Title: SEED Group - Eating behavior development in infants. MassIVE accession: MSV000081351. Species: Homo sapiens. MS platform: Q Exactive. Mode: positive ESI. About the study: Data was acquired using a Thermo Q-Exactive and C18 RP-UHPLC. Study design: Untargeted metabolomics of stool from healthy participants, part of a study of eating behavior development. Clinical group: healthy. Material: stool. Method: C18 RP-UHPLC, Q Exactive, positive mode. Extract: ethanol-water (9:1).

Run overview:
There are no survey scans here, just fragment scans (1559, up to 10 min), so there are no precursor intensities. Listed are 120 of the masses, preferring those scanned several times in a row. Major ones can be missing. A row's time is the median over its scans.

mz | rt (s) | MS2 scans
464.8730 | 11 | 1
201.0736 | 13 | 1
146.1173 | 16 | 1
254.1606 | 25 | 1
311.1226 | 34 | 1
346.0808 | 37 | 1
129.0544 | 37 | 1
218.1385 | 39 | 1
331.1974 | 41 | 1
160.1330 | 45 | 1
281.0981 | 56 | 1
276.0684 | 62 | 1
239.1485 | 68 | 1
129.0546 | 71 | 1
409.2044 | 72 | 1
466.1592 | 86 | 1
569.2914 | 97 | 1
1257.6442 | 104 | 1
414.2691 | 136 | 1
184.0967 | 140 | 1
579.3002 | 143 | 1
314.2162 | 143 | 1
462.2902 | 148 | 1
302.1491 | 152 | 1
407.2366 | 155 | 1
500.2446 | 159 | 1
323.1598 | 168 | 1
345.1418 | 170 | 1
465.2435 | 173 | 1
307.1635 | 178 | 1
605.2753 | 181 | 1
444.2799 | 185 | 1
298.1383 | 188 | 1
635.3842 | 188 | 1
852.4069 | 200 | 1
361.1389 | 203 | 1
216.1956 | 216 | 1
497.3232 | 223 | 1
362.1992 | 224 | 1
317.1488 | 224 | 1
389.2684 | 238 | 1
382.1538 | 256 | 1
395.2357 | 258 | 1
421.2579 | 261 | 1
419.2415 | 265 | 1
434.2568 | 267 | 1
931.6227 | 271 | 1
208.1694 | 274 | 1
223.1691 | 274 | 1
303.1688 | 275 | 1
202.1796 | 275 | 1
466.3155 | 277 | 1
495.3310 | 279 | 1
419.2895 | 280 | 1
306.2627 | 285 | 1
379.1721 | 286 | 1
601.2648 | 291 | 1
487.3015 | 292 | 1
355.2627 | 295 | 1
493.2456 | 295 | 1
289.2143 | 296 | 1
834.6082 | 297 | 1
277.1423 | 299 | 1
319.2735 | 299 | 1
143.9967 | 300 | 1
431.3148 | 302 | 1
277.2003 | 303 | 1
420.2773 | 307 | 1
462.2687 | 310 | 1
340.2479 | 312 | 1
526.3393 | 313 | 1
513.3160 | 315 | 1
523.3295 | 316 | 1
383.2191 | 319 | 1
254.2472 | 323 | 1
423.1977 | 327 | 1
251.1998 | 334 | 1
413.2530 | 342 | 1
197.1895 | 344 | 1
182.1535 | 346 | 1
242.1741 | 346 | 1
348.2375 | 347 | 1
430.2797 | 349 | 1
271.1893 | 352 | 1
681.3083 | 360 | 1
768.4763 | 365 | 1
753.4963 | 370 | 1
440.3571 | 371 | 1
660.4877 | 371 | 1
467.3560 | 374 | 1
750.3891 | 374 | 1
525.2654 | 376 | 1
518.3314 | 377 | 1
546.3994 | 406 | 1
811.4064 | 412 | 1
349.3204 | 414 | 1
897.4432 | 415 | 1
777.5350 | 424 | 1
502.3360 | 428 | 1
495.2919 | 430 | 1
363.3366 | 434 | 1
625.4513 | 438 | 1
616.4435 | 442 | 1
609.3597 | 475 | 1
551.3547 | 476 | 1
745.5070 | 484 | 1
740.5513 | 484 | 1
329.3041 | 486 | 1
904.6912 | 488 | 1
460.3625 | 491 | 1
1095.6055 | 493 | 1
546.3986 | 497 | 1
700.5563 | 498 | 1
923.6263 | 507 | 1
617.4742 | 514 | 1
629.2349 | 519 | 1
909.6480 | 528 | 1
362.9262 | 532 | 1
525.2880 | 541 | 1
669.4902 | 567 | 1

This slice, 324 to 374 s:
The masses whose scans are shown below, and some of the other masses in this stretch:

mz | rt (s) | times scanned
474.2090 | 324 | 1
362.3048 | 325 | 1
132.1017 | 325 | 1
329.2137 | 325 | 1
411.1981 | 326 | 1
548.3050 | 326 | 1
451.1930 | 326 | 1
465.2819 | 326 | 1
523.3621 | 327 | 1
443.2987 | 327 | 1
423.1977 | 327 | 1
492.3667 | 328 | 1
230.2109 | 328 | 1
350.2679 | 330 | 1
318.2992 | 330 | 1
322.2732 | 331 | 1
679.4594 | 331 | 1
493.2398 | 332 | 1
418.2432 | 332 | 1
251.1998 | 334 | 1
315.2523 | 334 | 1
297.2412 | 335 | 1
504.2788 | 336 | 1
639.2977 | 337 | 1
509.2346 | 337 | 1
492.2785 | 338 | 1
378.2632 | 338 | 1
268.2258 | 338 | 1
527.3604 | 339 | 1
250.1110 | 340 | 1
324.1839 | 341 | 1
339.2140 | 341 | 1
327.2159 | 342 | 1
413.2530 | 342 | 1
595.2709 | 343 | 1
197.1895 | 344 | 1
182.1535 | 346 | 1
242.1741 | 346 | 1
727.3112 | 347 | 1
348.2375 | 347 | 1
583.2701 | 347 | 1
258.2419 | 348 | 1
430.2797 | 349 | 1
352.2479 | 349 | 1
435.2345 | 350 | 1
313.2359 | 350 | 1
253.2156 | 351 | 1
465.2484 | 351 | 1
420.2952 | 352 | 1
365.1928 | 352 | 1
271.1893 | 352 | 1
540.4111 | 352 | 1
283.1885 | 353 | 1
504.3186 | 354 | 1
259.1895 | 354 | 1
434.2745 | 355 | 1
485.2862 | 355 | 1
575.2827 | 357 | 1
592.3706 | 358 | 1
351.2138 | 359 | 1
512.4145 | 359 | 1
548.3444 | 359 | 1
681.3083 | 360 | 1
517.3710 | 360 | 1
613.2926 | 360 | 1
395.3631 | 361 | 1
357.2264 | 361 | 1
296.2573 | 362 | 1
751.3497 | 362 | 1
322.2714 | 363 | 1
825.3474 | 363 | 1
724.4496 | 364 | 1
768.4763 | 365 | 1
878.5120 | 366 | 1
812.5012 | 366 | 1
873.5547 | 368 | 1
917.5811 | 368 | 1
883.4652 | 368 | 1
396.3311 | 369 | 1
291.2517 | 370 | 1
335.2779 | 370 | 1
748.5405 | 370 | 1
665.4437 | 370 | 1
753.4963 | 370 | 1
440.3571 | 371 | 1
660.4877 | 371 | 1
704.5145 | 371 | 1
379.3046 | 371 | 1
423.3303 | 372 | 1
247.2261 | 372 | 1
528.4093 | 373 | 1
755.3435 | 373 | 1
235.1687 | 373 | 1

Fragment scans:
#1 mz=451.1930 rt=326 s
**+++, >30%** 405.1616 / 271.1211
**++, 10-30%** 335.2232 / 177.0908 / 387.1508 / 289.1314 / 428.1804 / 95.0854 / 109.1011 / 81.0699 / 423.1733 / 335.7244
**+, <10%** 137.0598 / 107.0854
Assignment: By mass alone: 109.1011 C8H13+, 107.0854 C8H11+, 95.0854 C7H11+, 81.0699 C6H9+.

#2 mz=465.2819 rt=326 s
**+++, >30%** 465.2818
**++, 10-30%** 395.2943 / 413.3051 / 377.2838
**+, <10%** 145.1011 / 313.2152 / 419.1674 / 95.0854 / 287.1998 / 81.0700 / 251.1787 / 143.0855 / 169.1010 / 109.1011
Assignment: By mass alone: 169.1010 C13H13+, 145.1011 C11H13+, 143.0855 C11H11+, 109.1011 C8H13+, 95.0854 C7H11+, 81.0700 C6H9+.

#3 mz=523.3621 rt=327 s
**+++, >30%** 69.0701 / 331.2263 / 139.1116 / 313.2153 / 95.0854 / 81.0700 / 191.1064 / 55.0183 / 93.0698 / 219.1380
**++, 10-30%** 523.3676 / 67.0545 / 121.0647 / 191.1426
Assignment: Tentative composition C30H51O7+.
Assigned peaks:
55.0183 = C3H3O+
67.0545 = C5H7+
69.0701 = C5H9+
81.0700 = C6H9+
93.0698 = C7H9+
95.0854 = C7H11+
121.0647 = C8H9O+
139.1116 = C9H15O+
191.1064 = C12H15O2+
191.1426 = C13H19O+
219.1380 = C14H19O2+
331.2263 = C21H31O3+
523.3676 = C30H51O7+ (precursor)

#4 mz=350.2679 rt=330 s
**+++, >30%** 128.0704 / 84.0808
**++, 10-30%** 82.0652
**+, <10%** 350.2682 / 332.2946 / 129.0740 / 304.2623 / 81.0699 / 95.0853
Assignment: Ion formula C21H36NO3+; adduct and structure open. Class: Carboxylic acids and derivatives.
Assigned peaks:
82.0652 = C5H8N+
84.0808 = C5H10N+
128.0704 = C6H10NO2+
350.2682 = C21H36NO3+ (precursor)

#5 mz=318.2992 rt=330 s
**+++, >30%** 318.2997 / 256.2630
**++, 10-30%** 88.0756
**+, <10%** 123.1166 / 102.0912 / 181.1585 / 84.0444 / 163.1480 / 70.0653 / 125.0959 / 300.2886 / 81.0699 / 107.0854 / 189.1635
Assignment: Tentative composition C18H40NO3+.
Assigned peaks:
70.0653 = C4H8N+
81.0699 = C6H9+
84.0444 = C4H6NO+
88.0756 = C4H10NO+
102.0912 = C5H12NO+
107.0854 = C8H11+
123.1166 = C9H15+
125.0959 = C8H13O+
163.1480 = C12H19+
256.2630 = C16H34NO+ (loss of C2H6O2)
300.2886 = C18H38NO2+ (loss of H2O)
318.2997 = C18H40NO3+ (precursor)

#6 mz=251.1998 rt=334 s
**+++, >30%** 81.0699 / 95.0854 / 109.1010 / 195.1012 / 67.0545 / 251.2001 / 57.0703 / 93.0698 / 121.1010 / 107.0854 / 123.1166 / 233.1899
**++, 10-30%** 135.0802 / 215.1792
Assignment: Ion formula C16H27O2+; adduct and structure open.
Assigned peaks:
57.0703 = C4H9+
67.0545 = C5H7+
81.0699 = C6H9+
93.0698 = C7H9+
95.0854 = C7H11+
107.0854 = C8H11+
109.1010 = C8H13+
123.1166 = C9H15+
135.0802 = C9H11O+
215.1792 = C16H23+ (loss of 2 H2O)
233.1899 = C16H25O+ (loss of H2O)
251.2001 = C16H27O2+ (precursor)

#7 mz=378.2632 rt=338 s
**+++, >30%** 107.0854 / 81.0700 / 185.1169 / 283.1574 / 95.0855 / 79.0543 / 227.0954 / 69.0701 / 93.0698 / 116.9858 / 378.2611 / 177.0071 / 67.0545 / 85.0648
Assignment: Ion formula C22H36NO4+; adduct and structure open.
Assigned peaks:
67.0545 = C5H7+
69.0701 = C5H9+
79.0543 = C6H7+
81.0700 = C6H9+
85.0648 = C5H9O+
93.0698 = C7H9+
95.0855 = C7H11+
107.0854 = C8H11+
185.1169 = C10H17O3+
378.2611 = C22H36NO4+ (precursor)

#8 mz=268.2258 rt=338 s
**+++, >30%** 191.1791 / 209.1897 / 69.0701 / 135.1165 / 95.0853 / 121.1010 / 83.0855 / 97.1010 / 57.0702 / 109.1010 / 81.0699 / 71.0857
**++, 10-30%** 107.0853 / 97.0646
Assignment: Tentative composition C16H30NO2+. Another ion of the same compound would help confirm this.
Assigned peaks:
57.0702 = C4H9+
69.0701 = C5H9+
71.0857 = C5H11+
81.0699 = C6H9+
83.0855 = C6H11+
95.0853 = C7H11+
97.0646 = C6H9O+
97.1010 = C7H13+
107.0853 = C8H11+
109.1010 = C8H13+
135.1165 = C10H15+
191.1791 = C14H23+ (loss of C2H7NO2)
209.1897 = C14H25O+ (loss of C2H5NO)

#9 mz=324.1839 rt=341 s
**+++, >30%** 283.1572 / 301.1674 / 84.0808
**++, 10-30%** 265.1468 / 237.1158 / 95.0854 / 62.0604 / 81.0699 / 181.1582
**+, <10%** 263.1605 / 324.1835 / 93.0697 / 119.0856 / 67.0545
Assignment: By mass alone: 119.0856 C9H11+, 95.0854 C7H11+, 93.0697 C7H9+, 84.0808 C5H10N+, 81.0699 C6H9+, 67.0545 C5H7+, 62.0604 C2H8NO+.

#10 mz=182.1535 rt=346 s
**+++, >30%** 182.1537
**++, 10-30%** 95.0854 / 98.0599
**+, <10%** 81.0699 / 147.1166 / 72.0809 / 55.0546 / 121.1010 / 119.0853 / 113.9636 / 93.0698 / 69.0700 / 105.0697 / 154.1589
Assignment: Ion formula C11H20NO+; adduct and structure open.
Assigned peaks:
55.0546 = C4H7+
69.0700 = C5H9+
72.0809 = C4H10N+
81.0699 = C6H9+
93.0698 = C7H9+ (loss of C4H11NO)
95.0854 = C7H11+ (loss of C4H9NO)
98.0599 = C5H8NO+ (loss of C6H12)
105.0697 = C8H9+
119.0853 = C9H11+
147.1166 = C11H15+ (loss of H2O + NH3)
154.1589 = C10H20N+ (loss of CO)
182.1537 = C11H20NO+ (precursor)

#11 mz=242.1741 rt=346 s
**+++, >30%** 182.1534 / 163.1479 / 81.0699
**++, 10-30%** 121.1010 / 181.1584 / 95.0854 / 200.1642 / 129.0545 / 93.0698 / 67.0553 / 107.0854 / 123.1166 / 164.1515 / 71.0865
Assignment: Ion formula C13H24NO3+; adduct and structure open. Another ion of the same compound would help confirm this.
Assigned peaks:
81.0699 = C6H9+
93.0698 = C7H9+
95.0854 = C7H11+
107.0854 = C8H11+
123.1166 = C9H15+
129.0545 = C6H9O3+
163.1479 = C12H19+ (loss of CH5NO3)
181.1584 = C12H21O+ (loss of CH3NO2)
182.1534 = C11H20NO+ (loss of C2H4O2)
200.1642 = C11H22NO2+ (loss of C2H2O)

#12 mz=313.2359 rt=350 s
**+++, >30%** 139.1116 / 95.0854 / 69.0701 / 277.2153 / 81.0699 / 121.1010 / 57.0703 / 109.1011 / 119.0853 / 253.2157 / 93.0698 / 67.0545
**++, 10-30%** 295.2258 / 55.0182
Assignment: Level 3: related to the [M+H]+ ion of Nephromopsic acid, CCCCCCCCCCCCCC1OC(=O)C(C)C1C(=O)O, with -CH2 (-14.0157 Da). So [M+H]+ of C18H32O4. Treat the relationship as a lead only.
Assigned peaks:
57.0703 = C4H9+
67.0545 = C5H7+
69.0701 = C5H9+
81.0699 = C6H9+
93.0698 = C7H9+
95.0854 = C7H11+
109.1011 = C8H13+
119.0853 = C9H11+
277.2153 = C18H29O2+ (loss of 2 H2O)
295.2258 = C18H31O3+ (loss of H2O)

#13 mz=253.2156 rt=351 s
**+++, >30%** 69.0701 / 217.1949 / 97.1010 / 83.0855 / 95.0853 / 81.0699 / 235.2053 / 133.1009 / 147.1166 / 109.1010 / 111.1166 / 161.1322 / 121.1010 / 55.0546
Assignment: Ion formula C16H29O2+; adduct and structure open. Class: Fatty Acyls.
Assigned peaks:
55.0546 = C4H7+
69.0701 = C5H9+
81.0699 = C6H9+
83.0855 = C6H11+
95.0853 = C7H11+
97.1010 = C7H13+
109.1010 = C8H13+
111.1166 = C8H15+
217.1949 = C16H25+ (loss of 2 H2O)
235.2053 = C16H27O+ (loss of H2O)

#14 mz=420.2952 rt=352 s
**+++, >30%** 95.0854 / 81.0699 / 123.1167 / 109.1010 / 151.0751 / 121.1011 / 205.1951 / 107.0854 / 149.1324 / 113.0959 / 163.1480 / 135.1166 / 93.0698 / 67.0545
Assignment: Ion C21H42NO7+, likely [M+NH4]+ of C21H38O7; structure open.
Assigned peaks:
67.0545 = C5H7+
81.0699 = C6H9+
93.0698 = C7H9+
95.0854 = C7H11+
107.0854 = C8H11+
109.1010 = C8H13+
113.0959 = C7H13O+
123.1167 = C9H15+
135.1166 = C10H15+
149.1324 = C11H17+
151.0751 = C9H11O2+
163.1480 = C12H19+
205.1951 = C15H25+

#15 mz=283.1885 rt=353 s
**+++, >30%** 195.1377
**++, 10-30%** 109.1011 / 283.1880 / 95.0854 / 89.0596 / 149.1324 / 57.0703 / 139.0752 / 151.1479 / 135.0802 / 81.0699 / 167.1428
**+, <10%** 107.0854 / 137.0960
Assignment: Ion C16H27O4+, likely [M+H]+ of C16H26O4; structure open.
Assigned peaks:
57.0703 = C4H9+
81.0699 = C6H9+
95.0854 = C7H11+
107.0854 = C8H11+
109.1011 = C8H13+
135.0802 = C9H11O+
137.0960 = C9H13O+
139.0752 = C8H11O2+
149.1324 = C11H17+
151.1479 = C11H19+
167.1428 = C11H19O+
195.1377 = C12H19O2+ (loss of C4H8O2)
283.1880 = C16H27O4+ (precursor)

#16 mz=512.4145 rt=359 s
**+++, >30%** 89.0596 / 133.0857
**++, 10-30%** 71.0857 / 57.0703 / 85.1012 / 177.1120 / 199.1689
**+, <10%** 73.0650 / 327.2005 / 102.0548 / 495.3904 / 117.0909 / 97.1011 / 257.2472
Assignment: [M+NH4]+ of C26H54O8; a weak lead is Dodecylheptaglycol, CCCCCCCCCCCCOCCOCCOCCOCCOCCOCCOCCO or something close to it. Class: Organooxygen compounds.
Assigned peaks:
57.0703 = C4H9+
71.0857 = C5H11+
73.0650 = C4H9O+
85.1012 = C6H13+
89.0596 = C4H9O2+
97.1011 = C7H13+
117.0909 = C6H13O2+
177.1120 = C8H17O4+
199.1689 = C12H23O2+
257.2472 = C16H33O2+
327.2005 = C14H31O8+
495.3904 = C26H55O8+ (loss of NH3)

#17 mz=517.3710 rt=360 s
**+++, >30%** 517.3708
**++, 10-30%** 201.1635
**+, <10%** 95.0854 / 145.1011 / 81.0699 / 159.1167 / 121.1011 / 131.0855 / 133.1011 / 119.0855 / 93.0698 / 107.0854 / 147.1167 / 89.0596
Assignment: Appears at about the same time as scan 16, and the two masses fit one molecule, C26H54O8, as [M+NH4]+ there and [M+Na]+ here. So this ion is probably C26H54NaO8+.
Assigned peaks:
81.0699 = C6H9+
89.0596 = C4H9O2+
93.0698 = C7H9+
95.0854 = C7H11+
107.0854 = C8H11+
119.0855 = C9H11+
131.0855 = C10H11+
145.1011 = C11H13+
147.1167 = C11H15+
159.1167 = C12H15+
201.1635 = C15H21+
517.3708 = C26H54NaO8+ (precursor)

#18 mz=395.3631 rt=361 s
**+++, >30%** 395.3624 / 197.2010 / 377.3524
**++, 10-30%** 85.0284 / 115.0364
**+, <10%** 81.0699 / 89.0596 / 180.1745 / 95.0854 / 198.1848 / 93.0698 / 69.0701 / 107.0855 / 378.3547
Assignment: Tentative composition C24H47N2O2+.
Assigned peaks:
69.0701 = C5H9+
81.0699 = C6H9+
85.0284 = C4H5O2+
93.0698 = C7H9+
95.0854 = C7H11+
107.0855 = C8H11+
180.1745 = C12H22N+
197.2010 = C12H25N2+
198.1848 = C12H24NO+
377.3524 = C24H45N2O+ (loss of H2O)
395.3624 = C24H47N2O2+ (precursor)

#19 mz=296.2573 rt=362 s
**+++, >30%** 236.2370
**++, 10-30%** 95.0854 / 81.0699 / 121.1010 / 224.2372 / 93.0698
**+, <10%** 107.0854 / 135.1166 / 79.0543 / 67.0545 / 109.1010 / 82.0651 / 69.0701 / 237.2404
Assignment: Probably Cer 18:1;O2, C18H35NO3, as [M+H-H2O]+.
Assigned peaks:
67.0545 = C5H7+
69.0701 = C5H9+
79.0543 = C6H7+
81.0699 = C6H9+
82.0651 = C5H8N+
93.0698 = C7H9+
95.0854 = C7H11+
107.0854 = C8H11+
109.1010 = C8H13+
135.1166 = C10H15+
224.2372 = C15H30N+ (loss of C3H4O2)
236.2370 = C16H30N+ (loss of C2H4O2)

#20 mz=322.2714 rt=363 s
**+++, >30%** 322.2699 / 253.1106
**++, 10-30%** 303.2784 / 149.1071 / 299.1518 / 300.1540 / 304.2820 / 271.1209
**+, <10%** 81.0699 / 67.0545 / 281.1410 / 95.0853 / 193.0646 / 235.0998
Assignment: Ion formula C18H37NNaO2+; adduct and structure open. Another ion of the same compound would help confirm this. Some main peaks are unassigned, so the spectrum may be mixed.

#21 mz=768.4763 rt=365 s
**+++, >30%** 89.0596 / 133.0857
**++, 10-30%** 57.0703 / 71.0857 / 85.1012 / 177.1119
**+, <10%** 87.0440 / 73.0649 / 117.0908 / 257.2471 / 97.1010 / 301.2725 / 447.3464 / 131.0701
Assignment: Tentative composition C34H74NO15S+.
Assigned peaks:
57.0703 = C4H9+
71.0857 = C5H11+
73.0649 = C4H9O+
85.1012 = C6H13+
87.0440 = C4H7O2+
89.0596 = C4H9O2+
117.0908 = C6H13O2+
177.1119 = C8H17O4+
257.2471 = C16H33O2+
Possible structures for C34H70O15S [M+NH4]+ (probability):
CCCCCCCCCCCCOCCOCCOCCOCCOCCOCCOCCOCCOCCOCCOCCOS(=O)(=O)O, p=0.49
none of these, p=0.51

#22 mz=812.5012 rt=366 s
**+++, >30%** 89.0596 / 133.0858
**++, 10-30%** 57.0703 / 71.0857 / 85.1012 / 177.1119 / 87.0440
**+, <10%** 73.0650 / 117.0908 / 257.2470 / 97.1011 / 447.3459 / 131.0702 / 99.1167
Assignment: [M+NH4]+ of C36H74O16S; a weak lead is CCCCCCCCCCCCOCCOCCOCCOCCOCCOCCOCCOCCOCCOCCOCCOCCOS(=O)(=O)O or something close to it.
Assigned peaks:
57.0703 = C4H9+
71.0857 = C5H11+
73.0650 = C4H9O+
85.1012 = C6H13+
87.0440 = C4H7O2+
89.0596 = C4H9O2+
117.0908 = C6H13O2+
177.1119 = C8H17O4+
257.2470 = C16H33O2+

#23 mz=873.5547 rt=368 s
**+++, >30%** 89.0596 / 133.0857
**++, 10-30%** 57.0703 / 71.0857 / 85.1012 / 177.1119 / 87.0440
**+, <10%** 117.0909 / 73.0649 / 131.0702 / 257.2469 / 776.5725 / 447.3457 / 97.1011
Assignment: By mass alone: 89.0596 C4H9O2+, 87.0440 C4H7O2+, 85.1012 C6H13+, 73.0649 C4H9O+, 71.0857 C5H11+, 57.0703 C4H9+.

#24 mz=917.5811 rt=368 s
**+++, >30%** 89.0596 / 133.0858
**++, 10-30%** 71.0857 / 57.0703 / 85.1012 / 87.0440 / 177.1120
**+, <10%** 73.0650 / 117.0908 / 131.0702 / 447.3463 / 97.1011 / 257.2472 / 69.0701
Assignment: Tentative composition C52H82N2NaO10+. Another ion of the same compound would help confirm this.
Assigned peaks:
57.0703 = C4H9+
71.0857 = C5H11+
73.0650 = C4H9O+
85.1012 = C6H13+
87.0440 = C4H7O2+
117.0908 = C6H13O2+

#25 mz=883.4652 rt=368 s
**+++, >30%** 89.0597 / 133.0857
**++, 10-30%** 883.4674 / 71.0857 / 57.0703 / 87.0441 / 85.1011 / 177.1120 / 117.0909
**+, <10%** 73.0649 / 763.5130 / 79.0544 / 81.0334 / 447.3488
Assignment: By mass alone: 117.0909 C6H13O2+, 89.0597 C4H9O2+, 87.0441 C4H7O2+, 85.1011 C6H13+, 81.0334 C5H5O+, 79.0544 C6H7+, 73.0649 C4H9O+, 71.0857 C5H11+, 57.0703 C4H9+.

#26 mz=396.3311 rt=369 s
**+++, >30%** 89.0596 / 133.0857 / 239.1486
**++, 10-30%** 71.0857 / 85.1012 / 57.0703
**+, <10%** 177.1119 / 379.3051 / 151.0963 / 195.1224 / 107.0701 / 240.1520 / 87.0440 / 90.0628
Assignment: [M+NH4]+ of C20H42O6; a weak lead is 2-[2-[2-[2-(2-decoxyethoxy)ethoxy]ethoxy]ethoxy]ethanol, CCCCCCCCCCOCCOCCOCCOCCOCCO or something close to it. Class: Organooxygen compounds.
Assigned peaks:
57.0703 = C4H9+
71.0857 = C5H11+
85.1012 = C6H13+
89.0596 = C4H9O2+
151.0963 = C6H15O4+
177.1119 = C8H17O4+
195.1224 = C8H19O5+
239.1486 = C10H23O6+
379.3051 = C20H43O6+ (loss of NH3)

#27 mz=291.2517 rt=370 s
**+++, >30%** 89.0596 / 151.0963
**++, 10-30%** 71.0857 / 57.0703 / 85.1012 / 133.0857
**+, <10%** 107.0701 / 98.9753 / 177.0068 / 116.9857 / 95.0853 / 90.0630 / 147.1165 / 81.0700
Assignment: [M+H]+ of C16H34O4; a weak lead is 2-[2-(2-decoxyethoxy)ethoxy]ethanol, CCCCCCCCCCOCCOCCOCCO or something close to it. Class: Organooxygen compounds.
Assigned peaks:
57.0703 = C4H9+
71.0857 = C5H11+
85.1012 = C6H13+
107.0701 = C4H11O3+
151.0963 = C6H15O4+

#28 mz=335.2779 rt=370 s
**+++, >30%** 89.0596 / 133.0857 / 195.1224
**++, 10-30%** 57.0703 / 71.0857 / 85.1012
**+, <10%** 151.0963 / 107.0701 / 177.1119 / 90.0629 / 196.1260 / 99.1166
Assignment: [M+H]+ of C18H38O5; a weak lead is 2-[2-[2-(2-decoxyethoxy)ethoxy]ethoxy]ethanol, CCCCCCCCCCOCCOCCOCCOCCO or something close to it. Class: Organooxygen compounds.
Assigned peaks:
57.0703 = C4H9+
71.0857 = C5H11+
85.1012 = C6H13+
107.0701 = C4H11O3+
151.0963 = C6H15O4+
195.1224 = C8H19O5+

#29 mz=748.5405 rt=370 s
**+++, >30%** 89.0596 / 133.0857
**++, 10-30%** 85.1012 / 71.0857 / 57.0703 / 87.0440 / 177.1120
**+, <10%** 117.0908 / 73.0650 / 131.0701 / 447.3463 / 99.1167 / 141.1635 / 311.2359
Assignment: [M+NH4]+ of C36H74O14; a weak lead is CCCCCCCCCCOCCOCCOCCOCCOCCOCCOCCOCCOCCOCCOCCOCCOCCO or something close to it. Class: Organooxygen compounds.
Assigned peaks:
57.0703 = C4H9+
71.0857 = C5H11+
73.0650 = C4H9O+
85.1012 = C6H13+
87.0440 = C4H7O2+
89.0596 = C4H9O2+
117.0908 = C6H13O2+
177.1120 = C8H17O4+

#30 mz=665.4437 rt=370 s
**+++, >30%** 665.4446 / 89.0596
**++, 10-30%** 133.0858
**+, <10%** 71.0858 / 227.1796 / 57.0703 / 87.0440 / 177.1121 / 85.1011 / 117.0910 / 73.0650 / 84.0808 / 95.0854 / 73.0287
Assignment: By mass alone: 117.0910 C6H13O2+, 95.0854 C7H11+, 89.0596 C4H9O2+, 87.0440 C4H7O2+, 85.1011 C6H13+, 84.0808 C5H10N+, 73.0650 C4H9O+, 73.0287 C3H5O2+, 71.0858 C5H11+, 57.0703 C4H9+.

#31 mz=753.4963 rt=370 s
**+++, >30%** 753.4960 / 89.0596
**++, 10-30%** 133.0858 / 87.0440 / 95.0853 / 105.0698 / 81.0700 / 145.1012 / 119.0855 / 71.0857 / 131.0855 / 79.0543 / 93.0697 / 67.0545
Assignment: Elutes with scan 29, and together they fit one molecule, C36H74O14, as [M+NH4]+ there and [M+Na]+ here. [M+Na]+ of C36H74O14; a weak lead is CCCCCCCCCCOCCOCCOCCOCCOCCOCCOCCOCCOCCOCCOCCOCCOCCO or something close to it. Class: Organooxygen compounds. Another ion of the same compound would help confirm this.
Assigned peaks:
67.0545 = C5H7+
71.0857 = C5H11+
79.0543 = C6H7+
81.0700 = C6H9+
87.0440 = C4H7O2+
89.0596 = C4H9O2+
93.0697 = C7H9+
95.0853 = C7H11+
105.0698 = C8H9+
119.0855 = C9H11+
131.0855 = C10H11+
145.1012 = C11H13+
753.4960 = C36H74NaO14+ (precursor)

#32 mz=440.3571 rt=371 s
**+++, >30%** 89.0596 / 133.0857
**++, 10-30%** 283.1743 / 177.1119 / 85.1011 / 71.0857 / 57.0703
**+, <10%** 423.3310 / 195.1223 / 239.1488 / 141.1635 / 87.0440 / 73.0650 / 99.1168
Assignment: [M+NH4]+ of C22H46O7; a weak lead is CCCCCCCCCCOCCOCCOCCOCCOCCOCCO or something close to it. Class: Organooxygen compounds.
Assigned peaks:
57.0703 = C4H9+
71.0857 = C5H11+
85.1011 = C6H13+
89.0596 = C4H9O2+
177.1119 = C8H17O4+
283.1743 = C12H27O7+
423.3310 = C22H47O7+ (loss of NH3)

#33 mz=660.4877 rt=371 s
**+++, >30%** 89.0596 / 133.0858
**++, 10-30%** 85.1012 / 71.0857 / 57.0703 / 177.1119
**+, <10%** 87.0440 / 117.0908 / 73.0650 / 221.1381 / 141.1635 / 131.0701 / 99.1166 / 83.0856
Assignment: [M+NH4]+ of C32H66O12; a weak lead is CCCCCCCCCCOCCOCCOCCOCCOCCOCCOCCOCCOCCOCCOCCO or something close to it. Class: Organooxygen compounds.
Assigned peaks:
57.0703 = C4H9+
71.0857 = C5H11+
73.0650 = C4H9O+
85.1012 = C6H13+
87.0440 = C4H7O2+
89.0596 = C4H9O2+
117.0908 = C6H13O2+
177.1119 = C8H17O4+

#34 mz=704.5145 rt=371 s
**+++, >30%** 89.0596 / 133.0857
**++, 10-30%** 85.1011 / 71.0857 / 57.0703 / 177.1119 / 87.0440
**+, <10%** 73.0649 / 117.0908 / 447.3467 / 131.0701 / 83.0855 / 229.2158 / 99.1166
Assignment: [M+NH4]+ of C34H70O13; a weak lead is CCCCCCCCCCOCCOCCOCCOCCOCCOCCOCCOCCOCCOCCOCCOCCO or something close to it. Class: Organooxygen compounds.
Assigned peaks:
57.0703 = C4H9+
71.0857 = C5H11+
73.0649 = C4H9O+
85.1011 = C6H13+
87.0440 = C4H7O2+
89.0596 = C4H9O2+
117.0908 = C6H13O2+
177.1119 = C8H17O4+

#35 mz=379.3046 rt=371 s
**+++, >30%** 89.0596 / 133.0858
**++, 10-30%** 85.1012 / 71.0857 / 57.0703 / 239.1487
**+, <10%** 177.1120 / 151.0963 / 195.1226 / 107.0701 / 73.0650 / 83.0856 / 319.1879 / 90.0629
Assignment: Elutes with scan 26, and the two masses fit one molecule, C20H42O6, as [M+NH4]+ there and [M+H]+ here. [M+H]+ of C20H42O6; a weak lead is 2-[2-[2-[2-(2-decoxyethoxy)ethoxy]ethoxy]ethoxy]ethanol, CCCCCCCCCCOCCOCCOCCOCCOCCO or something close to it. Class: Organooxygen compounds.
Assigned peaks:
57.0703 = C4H9+
71.0857 = C5H11+
85.1012 = C6H13+
89.0596 = C4H9O2+
177.1120 = C8H17O4+
239.1487 = C10H23O6+

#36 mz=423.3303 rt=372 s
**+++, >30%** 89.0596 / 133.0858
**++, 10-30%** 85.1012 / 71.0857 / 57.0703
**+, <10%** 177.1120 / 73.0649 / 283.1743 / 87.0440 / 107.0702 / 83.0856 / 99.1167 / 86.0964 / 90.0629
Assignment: Appears at about the same time as scan 32, and the two masses fit one molecule, C22H46O7, as [M+NH4]+ there and [M+H]+ here. [M+H]+ of C22H46O7; a weak lead is CCCCCCCCCCOCCOCCOCCOCCOCCOCCO or something close to it. Class: Organooxygen compounds.
Assigned peaks:
57.0703 = C4H9+
71.0857 = C5H11+
73.0649 = C4H9O+
85.1012 = C6H13+
89.0596 = C4H9O2+
177.1120 = C8H17O4+

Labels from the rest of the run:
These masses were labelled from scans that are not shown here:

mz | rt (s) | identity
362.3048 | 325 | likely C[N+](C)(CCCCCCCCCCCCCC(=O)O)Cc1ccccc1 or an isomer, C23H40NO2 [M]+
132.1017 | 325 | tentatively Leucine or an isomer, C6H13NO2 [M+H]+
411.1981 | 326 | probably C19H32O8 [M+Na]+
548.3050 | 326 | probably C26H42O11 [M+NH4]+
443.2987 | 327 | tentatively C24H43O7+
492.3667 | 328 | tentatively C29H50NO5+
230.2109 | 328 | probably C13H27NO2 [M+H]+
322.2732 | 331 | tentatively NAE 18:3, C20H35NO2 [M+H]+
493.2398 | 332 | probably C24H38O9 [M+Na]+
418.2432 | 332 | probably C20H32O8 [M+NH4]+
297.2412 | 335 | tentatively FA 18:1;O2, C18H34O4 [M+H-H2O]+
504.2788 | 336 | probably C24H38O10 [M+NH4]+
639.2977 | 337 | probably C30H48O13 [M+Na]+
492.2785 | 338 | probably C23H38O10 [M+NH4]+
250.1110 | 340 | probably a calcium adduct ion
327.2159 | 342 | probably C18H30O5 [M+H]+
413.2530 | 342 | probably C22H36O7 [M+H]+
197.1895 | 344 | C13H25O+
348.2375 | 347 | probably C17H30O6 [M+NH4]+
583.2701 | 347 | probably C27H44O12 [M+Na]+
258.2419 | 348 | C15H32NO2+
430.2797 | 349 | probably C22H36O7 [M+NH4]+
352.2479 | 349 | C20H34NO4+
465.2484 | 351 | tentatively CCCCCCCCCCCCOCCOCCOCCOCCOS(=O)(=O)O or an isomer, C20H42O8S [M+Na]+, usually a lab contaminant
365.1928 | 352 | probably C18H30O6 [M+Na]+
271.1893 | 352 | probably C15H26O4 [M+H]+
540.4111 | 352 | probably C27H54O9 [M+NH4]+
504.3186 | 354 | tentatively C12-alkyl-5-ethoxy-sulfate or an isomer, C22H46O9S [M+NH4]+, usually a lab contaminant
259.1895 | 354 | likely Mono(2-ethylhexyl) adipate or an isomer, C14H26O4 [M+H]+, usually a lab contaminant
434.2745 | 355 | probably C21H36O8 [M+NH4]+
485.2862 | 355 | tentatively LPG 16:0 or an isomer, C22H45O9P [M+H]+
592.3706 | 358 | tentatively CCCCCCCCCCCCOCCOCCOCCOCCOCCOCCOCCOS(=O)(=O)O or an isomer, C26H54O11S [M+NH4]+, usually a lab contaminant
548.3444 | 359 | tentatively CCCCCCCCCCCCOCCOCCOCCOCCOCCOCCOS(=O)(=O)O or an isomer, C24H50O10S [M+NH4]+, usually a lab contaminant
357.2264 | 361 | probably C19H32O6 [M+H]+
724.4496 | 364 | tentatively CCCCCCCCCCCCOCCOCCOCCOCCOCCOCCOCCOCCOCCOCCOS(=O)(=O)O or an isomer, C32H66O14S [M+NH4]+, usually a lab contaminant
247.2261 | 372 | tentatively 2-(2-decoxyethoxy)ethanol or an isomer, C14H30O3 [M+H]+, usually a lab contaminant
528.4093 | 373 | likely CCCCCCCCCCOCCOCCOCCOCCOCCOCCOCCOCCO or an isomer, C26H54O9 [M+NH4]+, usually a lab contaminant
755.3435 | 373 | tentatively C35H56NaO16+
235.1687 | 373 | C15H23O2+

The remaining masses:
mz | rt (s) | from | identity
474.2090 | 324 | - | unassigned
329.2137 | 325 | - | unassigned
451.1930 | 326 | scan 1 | unassigned
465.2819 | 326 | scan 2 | unassigned
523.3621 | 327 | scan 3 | tentatively C30H51O7+
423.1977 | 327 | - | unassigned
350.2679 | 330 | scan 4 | C21H36NO3+
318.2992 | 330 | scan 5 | tentatively C18H40NO3+
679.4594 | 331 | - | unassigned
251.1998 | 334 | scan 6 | C16H27O2+
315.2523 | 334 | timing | probably [M+H]+ of the molecule that gives 297.2412 (tentatively FA 18:1;O2)
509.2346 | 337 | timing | probably [M+Na]+ of the molecule that gives 504.2788 (C24H38O10)
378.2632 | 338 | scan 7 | C22H36NO4+
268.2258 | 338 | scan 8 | tentatively C16H30NO2+
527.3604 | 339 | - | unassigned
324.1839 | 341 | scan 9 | unassigned
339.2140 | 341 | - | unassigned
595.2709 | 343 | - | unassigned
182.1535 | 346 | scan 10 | C11H20NO+
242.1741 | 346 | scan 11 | probably C13H24NO3+
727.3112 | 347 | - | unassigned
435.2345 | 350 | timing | probably [M+Na]+ of the molecule that gives 430.2797 (C22H36O7)
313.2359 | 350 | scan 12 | probably C18H32O4 [M+H]+
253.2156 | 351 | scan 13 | C16H29O2+
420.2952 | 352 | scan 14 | probably C21H38O7 [M+NH4]+
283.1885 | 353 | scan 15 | probably C16H26O4 [M+H]+
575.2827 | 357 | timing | probably [M+2Na-H]+ of the molecule that gives 548.3444 (tentatively CCCCCCCCCCCCOCCOCCOCCOCCOCCOCCOS(=O)(=O)O or an isomer), usually a lab contaminant
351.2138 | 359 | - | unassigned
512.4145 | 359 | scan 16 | tentatively Dodecylheptaglycol or an isomer, C26H54O8 [M+NH4]+, usually a lab contaminant
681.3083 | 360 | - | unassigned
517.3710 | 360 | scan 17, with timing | probably [M+Na]+ of the molecule that gives 512.4145 (tentatively Dodecylheptaglycol or an isomer), usually a lab contaminant
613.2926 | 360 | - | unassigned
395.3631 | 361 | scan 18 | tentatively C24H47N2O2+
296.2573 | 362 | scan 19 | likely Cer 18:1;O2, C18H35NO3 [M+H-H2O]+
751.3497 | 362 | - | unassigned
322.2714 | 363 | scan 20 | probably C18H37NNaO2+ (the spectrum may be mixed)
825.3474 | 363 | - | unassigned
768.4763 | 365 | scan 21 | tentatively C34H74NO15S+, in a PEG-type series, so probably a contaminant
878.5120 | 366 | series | probably a PEG-type polymer or detergent, in a series with steps of C2H4O
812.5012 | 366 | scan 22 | tentatively CCCCCCCCCCCCOCCOCCOCCOCCOCCOCCOCCOCCOCCOCCOCCOCCOS(=O)(=O)O or an isomer, C36H74O16S [M+NH4]+, usually a lab contaminant
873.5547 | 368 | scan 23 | unassigned
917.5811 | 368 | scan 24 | tentatively C52H82N2NaO10+
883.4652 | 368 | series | probably a PEG-type polymer or detergent, in a series with steps of C2H4O
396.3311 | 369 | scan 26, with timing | probably [M+NH4]+ of the molecule that gives 379.3046 (C20H42O6), usually a lab contaminant
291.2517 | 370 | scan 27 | tentatively 2-[2-(2-decoxyethoxy)ethoxy]ethanol or an isomer, C16H34O4 [M+H]+, usually a lab contaminant
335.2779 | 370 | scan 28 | tentatively 2-[2-[2-(2-decoxyethoxy)ethoxy]ethoxy]ethanol or an isomer, C18H38O5 [M+H]+, usually a lab contaminant
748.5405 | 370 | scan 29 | tentatively CCCCCCCCCCOCCOCCOCCOCCOCCOCCOCCOCCOCCOCCOCCOCCOCCO or an isomer, C36H74O14 [M+NH4]+, usually a lab contaminant
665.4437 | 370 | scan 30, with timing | probably [M+Na]+ of the molecule that gives 660.4877 (tentatively CCCCCCCCCCOCCOCCOCCOCCOCCOCCOCCOCCOCCOCCOCCO or an isomer), usually a lab contaminant
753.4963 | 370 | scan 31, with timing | probably [M+Na]+ of the molecule that gives 748.5405 (C36H74O14), usually a lab contaminant
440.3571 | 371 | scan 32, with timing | probably [M+NH4]+ of the molecule that gives 423.3303 (tentatively CCCCCCCCCCOCCOCCOCCOCCOCCOCCO or an isomer), usually a lab contaminant
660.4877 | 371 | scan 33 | tentatively CCCCCCCCCCOCCOCCOCCOCCOCCOCCOCCOCCOCCOCCOCCO or an isomer, C32H66O12 [M+NH4]+, usually a lab contaminant
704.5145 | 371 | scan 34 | tentatively CCCCCCCCCCOCCOCCOCCOCCOCCOCCOCCOCCOCCOCCOCCOCCO or an isomer, C34H70O13 [M+NH4]+, usually a lab contaminant
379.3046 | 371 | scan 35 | tentatively 2-[2-[2-[2-(2-decoxyethoxy)ethoxy]ethoxy]ethoxy]ethanol or an isomer, C20H42O6 [M+H]+, usually a lab contaminant
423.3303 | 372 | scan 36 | tentatively CCCCCCCCCCOCCOCCOCCOCCOCCOCCO or an isomer, C22H46O7 [M+H]+, usually a lab contaminant

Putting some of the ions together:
- At 335 s, 2 masses probably come from one molecule, tentatively FA 18:1;O2 (C18H34O4): 297.2412 [M+H-H2O]+ and 315.2523 [M+H]+.
- At 336 s, 2 masses probably come from one molecule, C24H38O10: 504.2788 [M+NH4]+ and 509.2346 [M+Na]+.
- At 349 s, 2 masses probably come from one molecule, C22H36O7: 430.2797 [M+NH4]+ and 435.2345 [M+Na]+.
- At 359 s, 2 masses probably come from one molecule, tentatively Dodecylheptaglycol or an isomer (C26H54O8), usually a lab contaminant: 512.4145 [M+NH4]+ and 517.3710 [M+Na]+.
- At 359 s, 2 masses probably come from one molecule, tentatively CCCCCCCCCCCCOCCOCCOCCOCCOCCOCCOS(=O)(=O)O or an isomer (C24H50O10S), usually a lab contaminant: 548.3444 [M+NH4]+ and 575.2827 [M+2Na-H]+.
- At 370 s, 2 masses probably come from one molecule, tentatively CCCCCCCCCCOCCOCCOCCOCCOCCOCCOCCOCCOCCOCCOCCOCCOCCO or an isomer (C36H74O14), usually a lab contaminant: 748.5405 [M+NH4]+ and 753.4963 [M+Na]+.
- At 371 s, 2 masses probably come from one molecule, tentatively CCCCCCCCCCOCCOCCOCCOCCOCCOCCOCCOCCOCCOCCOCCO or an isomer (C32H66O12), usually a lab contaminant: 660.4877 [M+NH4]+ and 665.4437 [M+Na]+.
- At 371 s, 2 masses probably come from one molecule, tentatively 2-[2-[2-[2-(2-decoxyethoxy)ethoxy]ethoxy]ethoxy]ethanol or an isomer (C20H42O6), usually a lab contaminant: 379.3046 [M+H]+ and 396.3311 [M+NH4]+.
- At 372 s, 2 masses probably come from one molecule, tentatively CCCCCCCCCCOCCOCCOCCOCCOCCOCCO or an isomer (C22H46O7), usually a lab contaminant: 423.3303 [M+H]+ and 440.3571 [M+NH4]+.